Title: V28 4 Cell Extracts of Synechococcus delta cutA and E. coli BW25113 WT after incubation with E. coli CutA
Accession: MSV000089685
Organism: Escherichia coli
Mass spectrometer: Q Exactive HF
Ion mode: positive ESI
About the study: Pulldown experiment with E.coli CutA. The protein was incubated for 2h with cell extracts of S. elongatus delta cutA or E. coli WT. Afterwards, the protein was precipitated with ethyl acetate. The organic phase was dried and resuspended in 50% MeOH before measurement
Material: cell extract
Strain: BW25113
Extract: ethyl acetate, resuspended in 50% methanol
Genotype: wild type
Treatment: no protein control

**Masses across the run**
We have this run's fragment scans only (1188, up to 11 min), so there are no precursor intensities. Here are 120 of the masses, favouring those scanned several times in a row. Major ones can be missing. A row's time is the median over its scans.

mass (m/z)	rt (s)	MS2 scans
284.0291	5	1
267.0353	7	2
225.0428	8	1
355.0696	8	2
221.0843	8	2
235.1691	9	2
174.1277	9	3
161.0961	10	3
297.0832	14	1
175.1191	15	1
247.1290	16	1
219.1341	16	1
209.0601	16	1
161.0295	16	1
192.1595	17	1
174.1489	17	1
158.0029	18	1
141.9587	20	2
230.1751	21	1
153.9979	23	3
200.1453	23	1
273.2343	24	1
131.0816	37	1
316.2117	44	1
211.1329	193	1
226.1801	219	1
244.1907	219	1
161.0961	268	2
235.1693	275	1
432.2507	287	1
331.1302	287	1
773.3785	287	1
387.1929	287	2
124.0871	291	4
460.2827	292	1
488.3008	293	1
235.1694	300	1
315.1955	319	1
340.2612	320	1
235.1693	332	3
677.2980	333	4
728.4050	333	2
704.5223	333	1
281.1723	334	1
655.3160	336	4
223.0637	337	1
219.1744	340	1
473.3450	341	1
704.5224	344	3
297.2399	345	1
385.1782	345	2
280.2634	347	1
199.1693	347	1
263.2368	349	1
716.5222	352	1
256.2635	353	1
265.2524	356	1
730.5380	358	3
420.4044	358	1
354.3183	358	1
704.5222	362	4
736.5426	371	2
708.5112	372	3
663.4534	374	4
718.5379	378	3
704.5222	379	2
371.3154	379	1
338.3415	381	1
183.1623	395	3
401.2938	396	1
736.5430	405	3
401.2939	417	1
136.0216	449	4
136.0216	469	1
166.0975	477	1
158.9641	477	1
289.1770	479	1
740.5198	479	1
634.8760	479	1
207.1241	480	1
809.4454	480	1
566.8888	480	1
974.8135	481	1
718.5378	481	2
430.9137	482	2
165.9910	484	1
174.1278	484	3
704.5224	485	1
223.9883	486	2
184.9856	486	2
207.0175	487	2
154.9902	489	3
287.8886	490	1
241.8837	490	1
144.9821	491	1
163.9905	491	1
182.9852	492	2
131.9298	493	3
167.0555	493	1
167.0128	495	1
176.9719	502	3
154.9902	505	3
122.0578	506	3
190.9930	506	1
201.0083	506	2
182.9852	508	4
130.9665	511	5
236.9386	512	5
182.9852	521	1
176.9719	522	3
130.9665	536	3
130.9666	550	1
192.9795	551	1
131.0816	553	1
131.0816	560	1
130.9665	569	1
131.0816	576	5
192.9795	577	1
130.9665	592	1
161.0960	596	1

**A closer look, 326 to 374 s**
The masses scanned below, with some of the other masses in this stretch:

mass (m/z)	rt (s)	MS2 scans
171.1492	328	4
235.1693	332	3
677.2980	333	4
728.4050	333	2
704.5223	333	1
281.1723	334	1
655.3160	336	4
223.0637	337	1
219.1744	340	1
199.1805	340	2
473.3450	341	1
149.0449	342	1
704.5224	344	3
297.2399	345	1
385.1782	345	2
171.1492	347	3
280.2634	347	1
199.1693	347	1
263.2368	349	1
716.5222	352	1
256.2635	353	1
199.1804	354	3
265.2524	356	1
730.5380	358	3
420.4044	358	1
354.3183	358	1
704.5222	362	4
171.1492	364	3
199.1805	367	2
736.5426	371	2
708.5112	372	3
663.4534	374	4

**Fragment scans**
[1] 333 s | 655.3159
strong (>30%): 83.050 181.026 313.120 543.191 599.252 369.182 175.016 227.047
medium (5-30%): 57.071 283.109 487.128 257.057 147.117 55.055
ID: Ion formula probably C33H53O9P2+. Estimated probability 0.66.
Chance of each structure for C33H52O9P2 [M+H]+:
- CC(C)(C)c1ccc(OP(=O)(O)OCC2(CO)COP(=O)(Oc3ccc(C(C)(C)C)cc3C(C)(C)C)OC2)c(C(C)(C)C)c1 (in silico): 0.13
- other: 0.87
Assigned peaks:
- 543.191 = C25H37O9P2+
- 487.128 = C21H29O9P2+
- 369.182 = C19H30O5P+
- 313.120 = C15H22O5P+
- 283.109 = C14H20O4P+
- 257.057 = C11H14O5P+
- 227.047 = C10H12O4P+
- 181.026 = C5H10O5P+
- 175.016 = C6H8O4P+
- 147.117 = C11H15+
- 83.050 = C5H7O+
- 57.071 = C4H9+
- 55.055 = C4H7+

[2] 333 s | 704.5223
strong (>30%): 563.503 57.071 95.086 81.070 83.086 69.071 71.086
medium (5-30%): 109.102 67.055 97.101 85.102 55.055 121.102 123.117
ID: PE 33:1, C38H74NO8P, [M+H]+; phosphatidylethanolamine by its class-specific fragments.
Assigned peaks:
- 563.503 = C36H67O4+
- 123.117 = C9H15+
- 121.102 = C9H13+
- 109.102 = C8H13+
- 97.101 = C7H13+
- 95.086 = C7H11+
- 85.102 = C6H13+
- 83.086 = C6H11+
- 81.070 = C6H9+
- 71.086 = C5H11+
- 69.071 = C5H9+
- 67.055 = C5H7+
- 57.071 = C4H9+
- 55.055 = C4H7+

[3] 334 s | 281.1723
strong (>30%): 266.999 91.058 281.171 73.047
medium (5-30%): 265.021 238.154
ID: Likely siloxane background ion. Estimated probability 0.95.

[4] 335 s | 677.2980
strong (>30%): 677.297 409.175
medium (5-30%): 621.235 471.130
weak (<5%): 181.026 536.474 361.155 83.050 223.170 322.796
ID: Formula only (level 4): ion C23H49F3N4O13P+; adduct uncertain.
Assigned peaks:
- 677.297 = C23H49F3N4O13P+ (precursor)
- 621.235 = C19H41F3N4O13P+ (C4H8 lost)
- 471.130 = C12H26F2N4O11P+
- 83.050 = C5H7O+

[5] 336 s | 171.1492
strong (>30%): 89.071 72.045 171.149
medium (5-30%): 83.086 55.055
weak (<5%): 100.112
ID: Ion C9H19N2O+, likely [M+H]+ of C9H18N2O; structure open. Estimated probability 0.90.
Chance of each structure for C9H18N2O [M+H]+:
- 3-Cyclohexyl-1,1-dimethylurea, CN(C)C(=O)NC1CCCCC1: 0.28
- other: 0.72
Assigned peaks:
- 171.149 = C9H19N2O+ (precursor)
- 89.071 = C3H9N2O+ (C6H10 lost)
- 83.086 = C6H11+ (C3H8N2O lost)
- 72.045 = C3H6NO+ (C6H13N lost)
- 55.055 = C4H7+

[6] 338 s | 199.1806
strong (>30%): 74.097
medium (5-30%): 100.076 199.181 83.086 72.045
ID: Ion C11H23N2O+, likely [M+H]+ of C11H22N2O; structure open. Estimated probability 0.96. Class: Organic carbonic acids and derivatives.
Chance of each structure for C11H22N2O [M+H]+:
- 3-cyclohexyl-1,1-diethylurea, CCN(CC)C(=O)NC1CCCCC1: 0.20
- other: 0.80
Assigned peaks:
- 199.181 = C11H23N2O+ (precursor)
- 100.076 = C5H10NO+ (C6H13N lost)
- 83.086 = C6H11+
- 74.097 = C4H12N+
- 72.045 = C3H6NO+

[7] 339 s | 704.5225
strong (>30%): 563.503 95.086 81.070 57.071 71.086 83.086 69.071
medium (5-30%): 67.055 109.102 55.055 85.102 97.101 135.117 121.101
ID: Fragments are those of a phosphatidylethanolamine. Mass fits PE 33:1, C38H74NO8P, as [M+H]+.
Assigned peaks:
- 135.117 = C10H15+
- 121.101 = C9H13+
- 109.102 = C8H13+
- 97.101 = C7H13+
- 95.086 = C7H11+
- 85.102 = C6H13+
- 83.086 = C6H11+
- 81.070 = C6H9+
- 71.086 = C5H11+
- 69.071 = C5H9+
- 67.055 = C5H7+
- 57.071 = C4H9+
- 55.055 = C4H7+

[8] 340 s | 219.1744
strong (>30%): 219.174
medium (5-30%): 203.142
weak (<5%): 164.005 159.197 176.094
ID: Ion formula probably C15H23O+. Estimated probability 0.87.
Assigned peaks:
- 219.174 = C15H23O+ (precursor)
- 203.142 = C14H19O+ (CH4 lost)

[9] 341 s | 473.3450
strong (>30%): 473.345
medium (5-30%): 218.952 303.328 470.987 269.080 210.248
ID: Composition C24H50NaO7+; not identified further. This ion alone may not settle the call.

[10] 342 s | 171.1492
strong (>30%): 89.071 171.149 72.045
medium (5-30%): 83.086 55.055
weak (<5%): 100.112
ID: Ion C9H19N2O+, likely [M+H]+ of C9H18N2O; structure open. Estimated probability 0.91.
Chance of each structure for C9H18N2O [M+H]+:
- 3-Cyclohexyl-1,1-dimethylurea, CN(C)C(=O)NC1CCCCC1: 0.28
- other: 0.72
Assigned peaks:
- 171.149 = C9H19N2O+ (precursor)
- 89.071 = C3H9N2O+ (C6H10 lost)
- 83.086 = C6H11+ (C3H8N2O lost)
- 72.045 = C3H6NO+ (C6H13N lost)
- 55.055 = C4H7+

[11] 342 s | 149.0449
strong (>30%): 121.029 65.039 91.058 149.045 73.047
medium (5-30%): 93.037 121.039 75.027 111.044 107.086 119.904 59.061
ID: By mass alone: 111.044 C6H7O2+.

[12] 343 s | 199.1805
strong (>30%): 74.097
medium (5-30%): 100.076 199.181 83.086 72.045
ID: Ion C11H23N2O+, likely [M+H]+ of C11H22N2O; structure open. Estimated probability 0.96. Class: Organic carbonic acids and derivatives.
Chance of each structure for C11H22N2O [M+H]+:
- 3-cyclohexyl-1,1-diethylurea, CCN(CC)C(=O)NC1CCCCC1: 0.20
- other: 0.80
Assigned peaks:
- 199.181 = C11H23N2O+ (precursor)
- 100.076 = C5H10NO+ (C6H13N lost)
- 83.086 = C6H11+
- 74.097 = C4H12N+
- 72.045 = C3H6NO+

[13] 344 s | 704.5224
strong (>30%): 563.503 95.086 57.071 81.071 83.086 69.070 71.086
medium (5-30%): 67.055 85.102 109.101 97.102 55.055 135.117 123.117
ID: Level 3: PE 33:1 | C38H74NO8P | [M+H]+.
Assigned peaks:
- 563.503 = C36H67O4+
- 135.117 = C10H15+
- 123.117 = C9H15+
- 109.101 = C8H13+
- 97.102 = C7H13+
- 95.086 = C7H11+
- 85.102 = C6H13+
- 83.086 = C6H11+
- 81.071 = C6H9+
- 71.086 = C5H11+
- 69.070 = C5H9+
- 67.055 = C5H7+
- 57.071 = C4H9+
- 55.055 = C4H7+

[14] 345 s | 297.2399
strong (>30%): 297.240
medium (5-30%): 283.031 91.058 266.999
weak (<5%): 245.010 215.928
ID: Likely siloxane background ion. This scan alone may not settle the call. Estimated probability 0.93.

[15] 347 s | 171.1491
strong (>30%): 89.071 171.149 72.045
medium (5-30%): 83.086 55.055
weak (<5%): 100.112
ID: Ion C9H19N2O+, likely [M+H]+ of C9H18N2O; structure open. Estimated probability 0.91.
Chance of each structure for C9H18N2O [M+H]+:
- 3-Cyclohexyl-1,1-dimethylurea, CN(C)C(=O)NC1CCCCC1: 0.28
- other: 0.72
Assigned peaks:
- 171.149 = C9H19N2O+ (precursor)
- 89.071 = C3H9N2O+ (C6H10 lost)
- 83.086 = C6H11+ (C3H8N2O lost)
- 72.045 = C3H6NO+ (C6H13N lost)
- 55.055 = C4H7+

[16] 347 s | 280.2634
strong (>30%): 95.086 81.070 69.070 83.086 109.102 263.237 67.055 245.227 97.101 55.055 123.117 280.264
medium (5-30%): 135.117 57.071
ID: Tentatively the lipid FA 18:2 amide (C18H33NO, [M+H]+). Estimated probability 0.66.
Assigned peaks:
- 280.264 = C18H34NO+ (precursor)
- 263.237 = C18H31O+ (NH3 lost)
- 245.227 = C18H29+ (H2O + NH3 lost)
- 135.117 = C10H15+
- 123.117 = C9H15+
- 109.102 = C8H13+
- 97.101 = C7H13+
- 95.086 = C7H11+
- 83.086 = C6H11+
- 81.070 = C6H9+
- 69.070 = C5H9+
- 67.055 = C5H7+
- 57.071 = C4H9+
- 55.055 = C4H7+

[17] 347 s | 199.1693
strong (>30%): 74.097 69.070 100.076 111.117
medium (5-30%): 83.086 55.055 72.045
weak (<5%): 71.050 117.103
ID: Composition C12H23O2+; not identified further. Much of the strong signal is not assigned to this ion.

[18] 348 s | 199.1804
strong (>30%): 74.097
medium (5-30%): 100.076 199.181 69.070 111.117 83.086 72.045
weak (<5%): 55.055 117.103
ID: Ion C11H23N2O+, likely [M+H]+ of C11H22N2O; structure open. Estimated probability 0.96. Class: Organic carbonic acids and derivatives.
Chance of each structure for C11H22N2O [M+H]+:
- 3-cyclohexyl-1,1-diethylurea, CCN(CC)C(=O)NC1CCCCC1: 0.20
- other: 0.80
Assigned peaks:
- 199.181 = C11H23N2O+ (precursor)
- 111.117 = C8H15+ (C3H8N2O lost)
- 100.076 = C5H10NO+ (C6H13N lost)
- 83.086 = C6H11+
- 74.097 = C4H12N+
- 72.045 = C3H6NO+
- 69.070 = C5H9+

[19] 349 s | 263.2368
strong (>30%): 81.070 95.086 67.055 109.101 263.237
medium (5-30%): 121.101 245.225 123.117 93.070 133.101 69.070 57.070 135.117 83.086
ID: Elutes with scan 16, and together they fit one molecule, C18H33NO, as [M+H]+ there and [M+H-NH3]+ here. The ion is then C18H31O+.
Assigned peaks:
- 263.237 = C18H31O+ (precursor)
- 135.117 = C10H15+
- 133.101 = C10H13+
- 123.117 = C9H15+
- 121.101 = C9H13+
- 109.101 = C8H13+
- 95.086 = C7H11+
- 93.070 = C7H9+
- 83.086 = C6H11+
- 81.070 = C6H9+
- 69.070 = C5H9+
- 67.055 = C5H7+
- 57.070 = C4H9+

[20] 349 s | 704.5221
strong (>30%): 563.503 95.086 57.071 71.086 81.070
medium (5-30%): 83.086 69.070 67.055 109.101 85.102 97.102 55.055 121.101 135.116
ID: PE 33:1, C38H74NO8P, [M+H]+; phosphatidylethanolamine by its class-specific fragments.
Assigned peaks:
- 135.116 = C10H15+
- 121.101 = C9H13+
- 109.101 = C8H13+
- 97.102 = C7H13+
- 95.086 = C7H11+
- 85.102 = C6H13+
- 83.086 = C6H11+
- 81.070 = C6H9+
- 71.086 = C5H11+
- 69.070 = C5H9+
- 67.055 = C5H7+
- 57.071 = C4H9+
- 55.055 = C4H7+

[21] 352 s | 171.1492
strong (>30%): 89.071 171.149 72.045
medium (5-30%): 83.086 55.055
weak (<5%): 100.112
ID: Ion C9H19N2O+, likely [M+H]+ of C9H18N2O; structure open. Estimated probability 0.91.
Chance of each structure for C9H18N2O [M+H]+:
- 3-Cyclohexyl-1,1-dimethylurea, CN(C)C(=O)NC1CCCCC1: 0.28
- other: 0.72
Assigned peaks:
- 171.149 = C9H19N2O+ (precursor)
- 100.112 = C6H14N+ (C3H5NO lost)
- 89.071 = C3H9N2O+ (C6H10 lost)
- 83.086 = C6H11+ (C3H8N2O lost)
- 72.045 = C3H6NO+ (C6H13N lost)
- 55.055 = C4H7+

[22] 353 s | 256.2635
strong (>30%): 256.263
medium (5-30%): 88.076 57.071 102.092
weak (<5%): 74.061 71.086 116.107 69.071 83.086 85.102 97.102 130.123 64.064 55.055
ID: [M+H]+ of C16H33NO; probably Palmitamide, CCCCCCCCCCCCCCCC(N)=O or a near isomer. Estimated probability 0.88. Class: Fatty Acyls.
Assigned peaks:
- 256.263 = C16H34NO+ (precursor)
- 130.123 = C7H16NO+
- 116.107 = C6H14NO+
- 102.092 = C5H12NO+
- 97.102 = C7H13+
- 88.076 = C4H10NO+
- 85.102 = C6H13+
- 83.086 = C6H11+
- 74.061 = C3H8NO+
- 71.086 = C5H11+
- 69.071 = C5H9+
- 57.071 = C4H9+
- 55.055 = C4H7+

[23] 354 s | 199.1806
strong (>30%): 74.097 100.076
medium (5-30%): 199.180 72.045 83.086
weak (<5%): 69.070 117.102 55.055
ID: Ion C11H23N2O+, likely [M+H]+ of C11H22N2O; structure open. Estimated probability 0.96. Class: Organic carbonic acids and derivatives.
Chance of each structure for C11H22N2O [M+H]+:
- 3-cyclohexyl-1,1-diethylurea, CCN(CC)C(=O)NC1CCCCC1: 0.20
- other: 0.80
Assigned peaks:
- 199.180 = C11H23N2O+ (precursor)
- 100.076 = C5H10NO+ (C6H13N lost)
- 83.086 = C6H11+
- 74.097 = C4H12N+
- 72.045 = C3H6NO+

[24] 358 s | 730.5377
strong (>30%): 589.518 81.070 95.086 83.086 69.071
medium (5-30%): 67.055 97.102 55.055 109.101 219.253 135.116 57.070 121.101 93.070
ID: PE 35:2, C40H76NO8P, [M+H]+; phosphatidylethanolamine by its class-specific fragments. Only the total of carbons and double bonds is known.
Assigned peaks:
- 135.116 = C10H15+
- 121.101 = C9H13+
- 109.101 = C8H13+
- 97.102 = C7H13+
- 95.086 = C7H11+
- 93.070 = C7H9+
- 83.086 = C6H11+
- 81.070 = C6H9+
- 69.071 = C5H9+
- 67.055 = C5H7+
- 57.070 = C4H9+
- 55.055 = C4H7+

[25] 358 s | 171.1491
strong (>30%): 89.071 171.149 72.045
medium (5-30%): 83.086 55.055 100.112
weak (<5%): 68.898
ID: Ion C9H19N2O+, likely [M+H]+ of C9H18N2O; structure open. Estimated probability 0.90.
Chance of each structure for C9H18N2O [M+H]+:
- 3-Cyclohexyl-1,1-dimethylurea, CN(C)C(=O)NC1CCCCC1: 0.28
- other: 0.72
Assigned peaks:
- 171.149 = C9H19N2O+ (precursor)
- 100.112 = C6H14N+ (C3H5NO lost)
- 89.071 = C3H9N2O+ (C6H10 lost)
- 83.086 = C6H11+ (C3H8N2O lost)
- 72.045 = C3H6NO+ (C6H13N lost)
- 55.055 = C4H7+

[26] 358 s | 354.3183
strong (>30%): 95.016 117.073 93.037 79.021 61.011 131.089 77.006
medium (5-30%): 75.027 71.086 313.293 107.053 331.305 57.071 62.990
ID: Not annotated.

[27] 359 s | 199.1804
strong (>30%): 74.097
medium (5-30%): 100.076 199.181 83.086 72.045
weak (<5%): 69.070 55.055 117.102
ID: Ion C11H23N2O+, likely [M+H]+ of C11H22N2O; structure open. Estimated probability 0.96. Class: Organic carbonic acids and derivatives.
Chance of each structure for C11H22N2O [M+H]+:
- 3-cyclohexyl-1,1-diethylurea, CCN(CC)C(=O)NC1CCCCC1: 0.20
- other: 0.80
Assigned peaks:
- 199.181 = C11H23N2O+ (precursor)
- 100.076 = C5H10NO+ (C6H13N lost)
- 83.086 = C6H11+
- 74.097 = C4H12N+
- 72.045 = C3H6NO+

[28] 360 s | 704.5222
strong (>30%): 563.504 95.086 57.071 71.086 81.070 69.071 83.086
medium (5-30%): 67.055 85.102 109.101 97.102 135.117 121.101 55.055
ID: [M+H]+ of PE 33:1, C38H74NO8P (rule-based lipid annotation). Only the total of carbons and double bonds is known.
Assigned peaks:
- 563.504 = C36H67O4+
- 135.117 = C10H15+
- 121.101 = C9H13+
- 109.101 = C8H13+
- 97.102 = C7H13+
- 95.086 = C7H11+
- 85.102 = C6H13+
- 83.086 = C6H11+
- 81.070 = C6H9+
- 71.086 = C5H11+
- 69.071 = C5H9+
- 67.055 = C5H7+
- 57.071 = C4H9+
- 55.055 = C4H7+

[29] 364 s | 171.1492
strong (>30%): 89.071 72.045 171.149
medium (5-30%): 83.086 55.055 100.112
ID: Ion C9H19N2O+, likely [M+H]+ of C9H18N2O; structure open. Estimated probability 0.90.
Chance of each structure for C9H18N2O [M+H]+:
- 3-Cyclohexyl-1,1-dimethylurea, CN(C)C(=O)NC1CCCCC1: 0.28
- other: 0.72
Assigned peaks:
- 171.149 = C9H19N2O+ (precursor)
- 100.112 = C6H14N+ (C3H5NO lost)
- 89.071 = C3H9N2O+ (C6H10 lost)
- 83.086 = C6H11+ (C3H8N2O lost)
- 72.045 = C3H6NO+ (C6H13N lost)
- 55.055 = C4H7+

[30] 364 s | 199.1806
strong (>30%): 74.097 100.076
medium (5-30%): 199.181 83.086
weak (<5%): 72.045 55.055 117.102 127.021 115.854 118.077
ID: Ion C11H23N2O+, likely [M+H]+ of C11H22N2O; structure open. Estimated probability 0.96. Class: Organic carbonic acids and derivatives.
Chance of each structure for C11H22N2O [M+H]+:
- 3-cyclohexyl-1,1-diethylurea, CCN(CC)C(=O)NC1CCCCC1: 0.20
- other: 0.80
Assigned peaks:
- 199.181 = C11H23N2O+ (precursor)
- 100.076 = C5H10NO+ (C6H13N lost)
- 83.086 = C6H11+
- 74.097 = C4H12N+
- 72.045 = C3H6NO+

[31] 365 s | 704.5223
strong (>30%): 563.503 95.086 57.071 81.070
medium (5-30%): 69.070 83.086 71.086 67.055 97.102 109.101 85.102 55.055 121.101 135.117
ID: phosphatidylethanolamine; PE 33:1; C38H74NO8P; [M+H]+.
Assigned peaks:
- 563.503 = C36H67O4+
- 135.117 = C10H15+
- 121.101 = C9H13+
- 109.101 = C8H13+
- 97.102 = C7H13+
- 95.086 = C7H11+
- 85.102 = C6H13+
- 83.086 = C6H11+
- 81.070 = C6H9+
- 71.086 = C5H11+
- 69.070 = C5H9+
- 67.055 = C5H7+
- 57.071 = C4H9+
- 55.055 = C4H7+

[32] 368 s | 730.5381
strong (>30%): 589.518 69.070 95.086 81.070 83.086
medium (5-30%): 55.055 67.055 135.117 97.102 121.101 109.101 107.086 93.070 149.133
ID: [M+H]+ of PE 35:2, C40H76NO8P (rule-based lipid annotation).
Assigned peaks:
- 149.133 = C11H17+
- 135.117 = C10H15+
- 121.101 = C9H13+
- 109.101 = C8H13+
- 107.086 = C8H11+
- 97.102 = C7H13+
- 95.086 = C7H11+
- 93.070 = C7H9+
- 83.086 = C6H11+
- 81.070 = C6H9+
- 69.070 = C5H9+
- 67.055 = C5H7+
- 55.055 = C4H7+

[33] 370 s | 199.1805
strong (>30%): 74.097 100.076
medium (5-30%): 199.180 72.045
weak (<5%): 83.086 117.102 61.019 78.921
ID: Ion C11H23N2O+, likely [M+H]+ of C11H22N2O; structure open. Estimated probability 0.96. Class: Organic carbonic acids and derivatives.
Chance of each structure for C11H22N2O [M+H]+:
- 3-cyclohexyl-1,1-diethylurea, CCN(CC)C(=O)NC1CCCCC1: 0.20
- other: 0.80
Assigned peaks:
- 199.180 = C11H23N2O+ (precursor)
- 100.076 = C5H10NO+ (C6H13N lost)
- 83.086 = C6H11+
- 74.097 = C4H12N+
- 72.045 = C3H6NO+

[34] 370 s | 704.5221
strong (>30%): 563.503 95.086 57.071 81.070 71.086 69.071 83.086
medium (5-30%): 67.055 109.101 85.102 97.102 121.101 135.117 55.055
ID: PE 33:1, C38H74NO8P, [M+H]+; phosphatidylethanolamine by its class-specific fragments. Only the total of carbons and double bonds is known.
Assigned peaks:
- 563.503 = C36H67O4+
- 135.117 = C10H15+
- 121.101 = C9H13+
- 109.101 = C8H13+
- 97.102 = C7H13+
- 95.086 = C7H11+
- 85.102 = C6H13+
- 83.086 = C6H11+
- 81.070 = C6H9+
- 71.086 = C5H11+
- 69.071 = C5H9+
- 67.055 = C5H7+
- 57.071 = C4H9+
- 55.055 = C4H7+

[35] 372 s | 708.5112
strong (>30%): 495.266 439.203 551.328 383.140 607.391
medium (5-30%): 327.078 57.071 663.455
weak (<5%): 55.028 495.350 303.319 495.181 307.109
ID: Tentative formulas, best first: C44H71NO4P+, score 0.23.

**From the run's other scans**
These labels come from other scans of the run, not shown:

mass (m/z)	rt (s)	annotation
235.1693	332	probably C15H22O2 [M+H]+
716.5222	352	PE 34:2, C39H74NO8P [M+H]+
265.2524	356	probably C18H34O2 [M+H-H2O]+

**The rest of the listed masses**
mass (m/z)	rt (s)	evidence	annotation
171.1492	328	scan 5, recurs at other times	probably C9H18N2O [M+H]+ (perhaps background, or a peak's tail)
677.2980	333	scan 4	C23H49F3N4O13P+
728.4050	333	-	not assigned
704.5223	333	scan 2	PE 33:1, C38H74NO8P [M+H]+
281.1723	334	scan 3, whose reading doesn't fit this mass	not assigned
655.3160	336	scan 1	tentatively C33H53O9P2+
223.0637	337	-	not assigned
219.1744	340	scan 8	tentatively C15H23O+
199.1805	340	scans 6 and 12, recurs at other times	probably C11H22N2O [M+H]+ (perhaps background, or a peak's tail)
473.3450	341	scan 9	probably C24H50NaO7+
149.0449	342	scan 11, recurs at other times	not assigned (perhaps background, or a peak's tail)
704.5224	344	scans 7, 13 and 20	PE 33:1, C38H74NO8P [M+H]+
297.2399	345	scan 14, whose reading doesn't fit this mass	not assigned
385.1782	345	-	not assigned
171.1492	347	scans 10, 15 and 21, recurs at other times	probably C9H18N2O [M+H]+ (perhaps background, or a peak's tail)
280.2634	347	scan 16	tentatively FA 18:2 amide, C18H33NO [M+H]+
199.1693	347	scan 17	probably C12H23O2+ (the spectrum may be mixed)
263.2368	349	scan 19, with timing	probably [M+H-NH3]+ of the molecule that gives 280.2634 (tentatively FA 18:2 amide)
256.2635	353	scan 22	likely Palmitamide or an isomer, C16H33NO [M+H]+, usually a lab contaminant
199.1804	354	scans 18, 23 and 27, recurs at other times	probably C11H22N2O [M+H]+ (perhaps background, or a peak's tail)
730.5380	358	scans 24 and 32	PE 35:2, C40H76NO8P [M+H]+
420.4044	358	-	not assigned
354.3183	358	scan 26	not assigned
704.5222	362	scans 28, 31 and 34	PE 33:1, C38H74NO8P [M+H]+
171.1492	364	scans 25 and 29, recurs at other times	probably C9H18N2O [M+H]+ (perhaps background, or a peak's tail)
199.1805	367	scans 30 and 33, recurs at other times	probably C11H22N2O [M+H]+ (perhaps background, or a peak's tail)
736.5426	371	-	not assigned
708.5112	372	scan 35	not assigned
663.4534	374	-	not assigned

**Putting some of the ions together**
- At 347 s, 2 masses probably come from one molecule, tentatively FA 18:2 amide (C18H33NO): 280.2634 [M+H]+ and 263.2368 [M+H-NH3]+.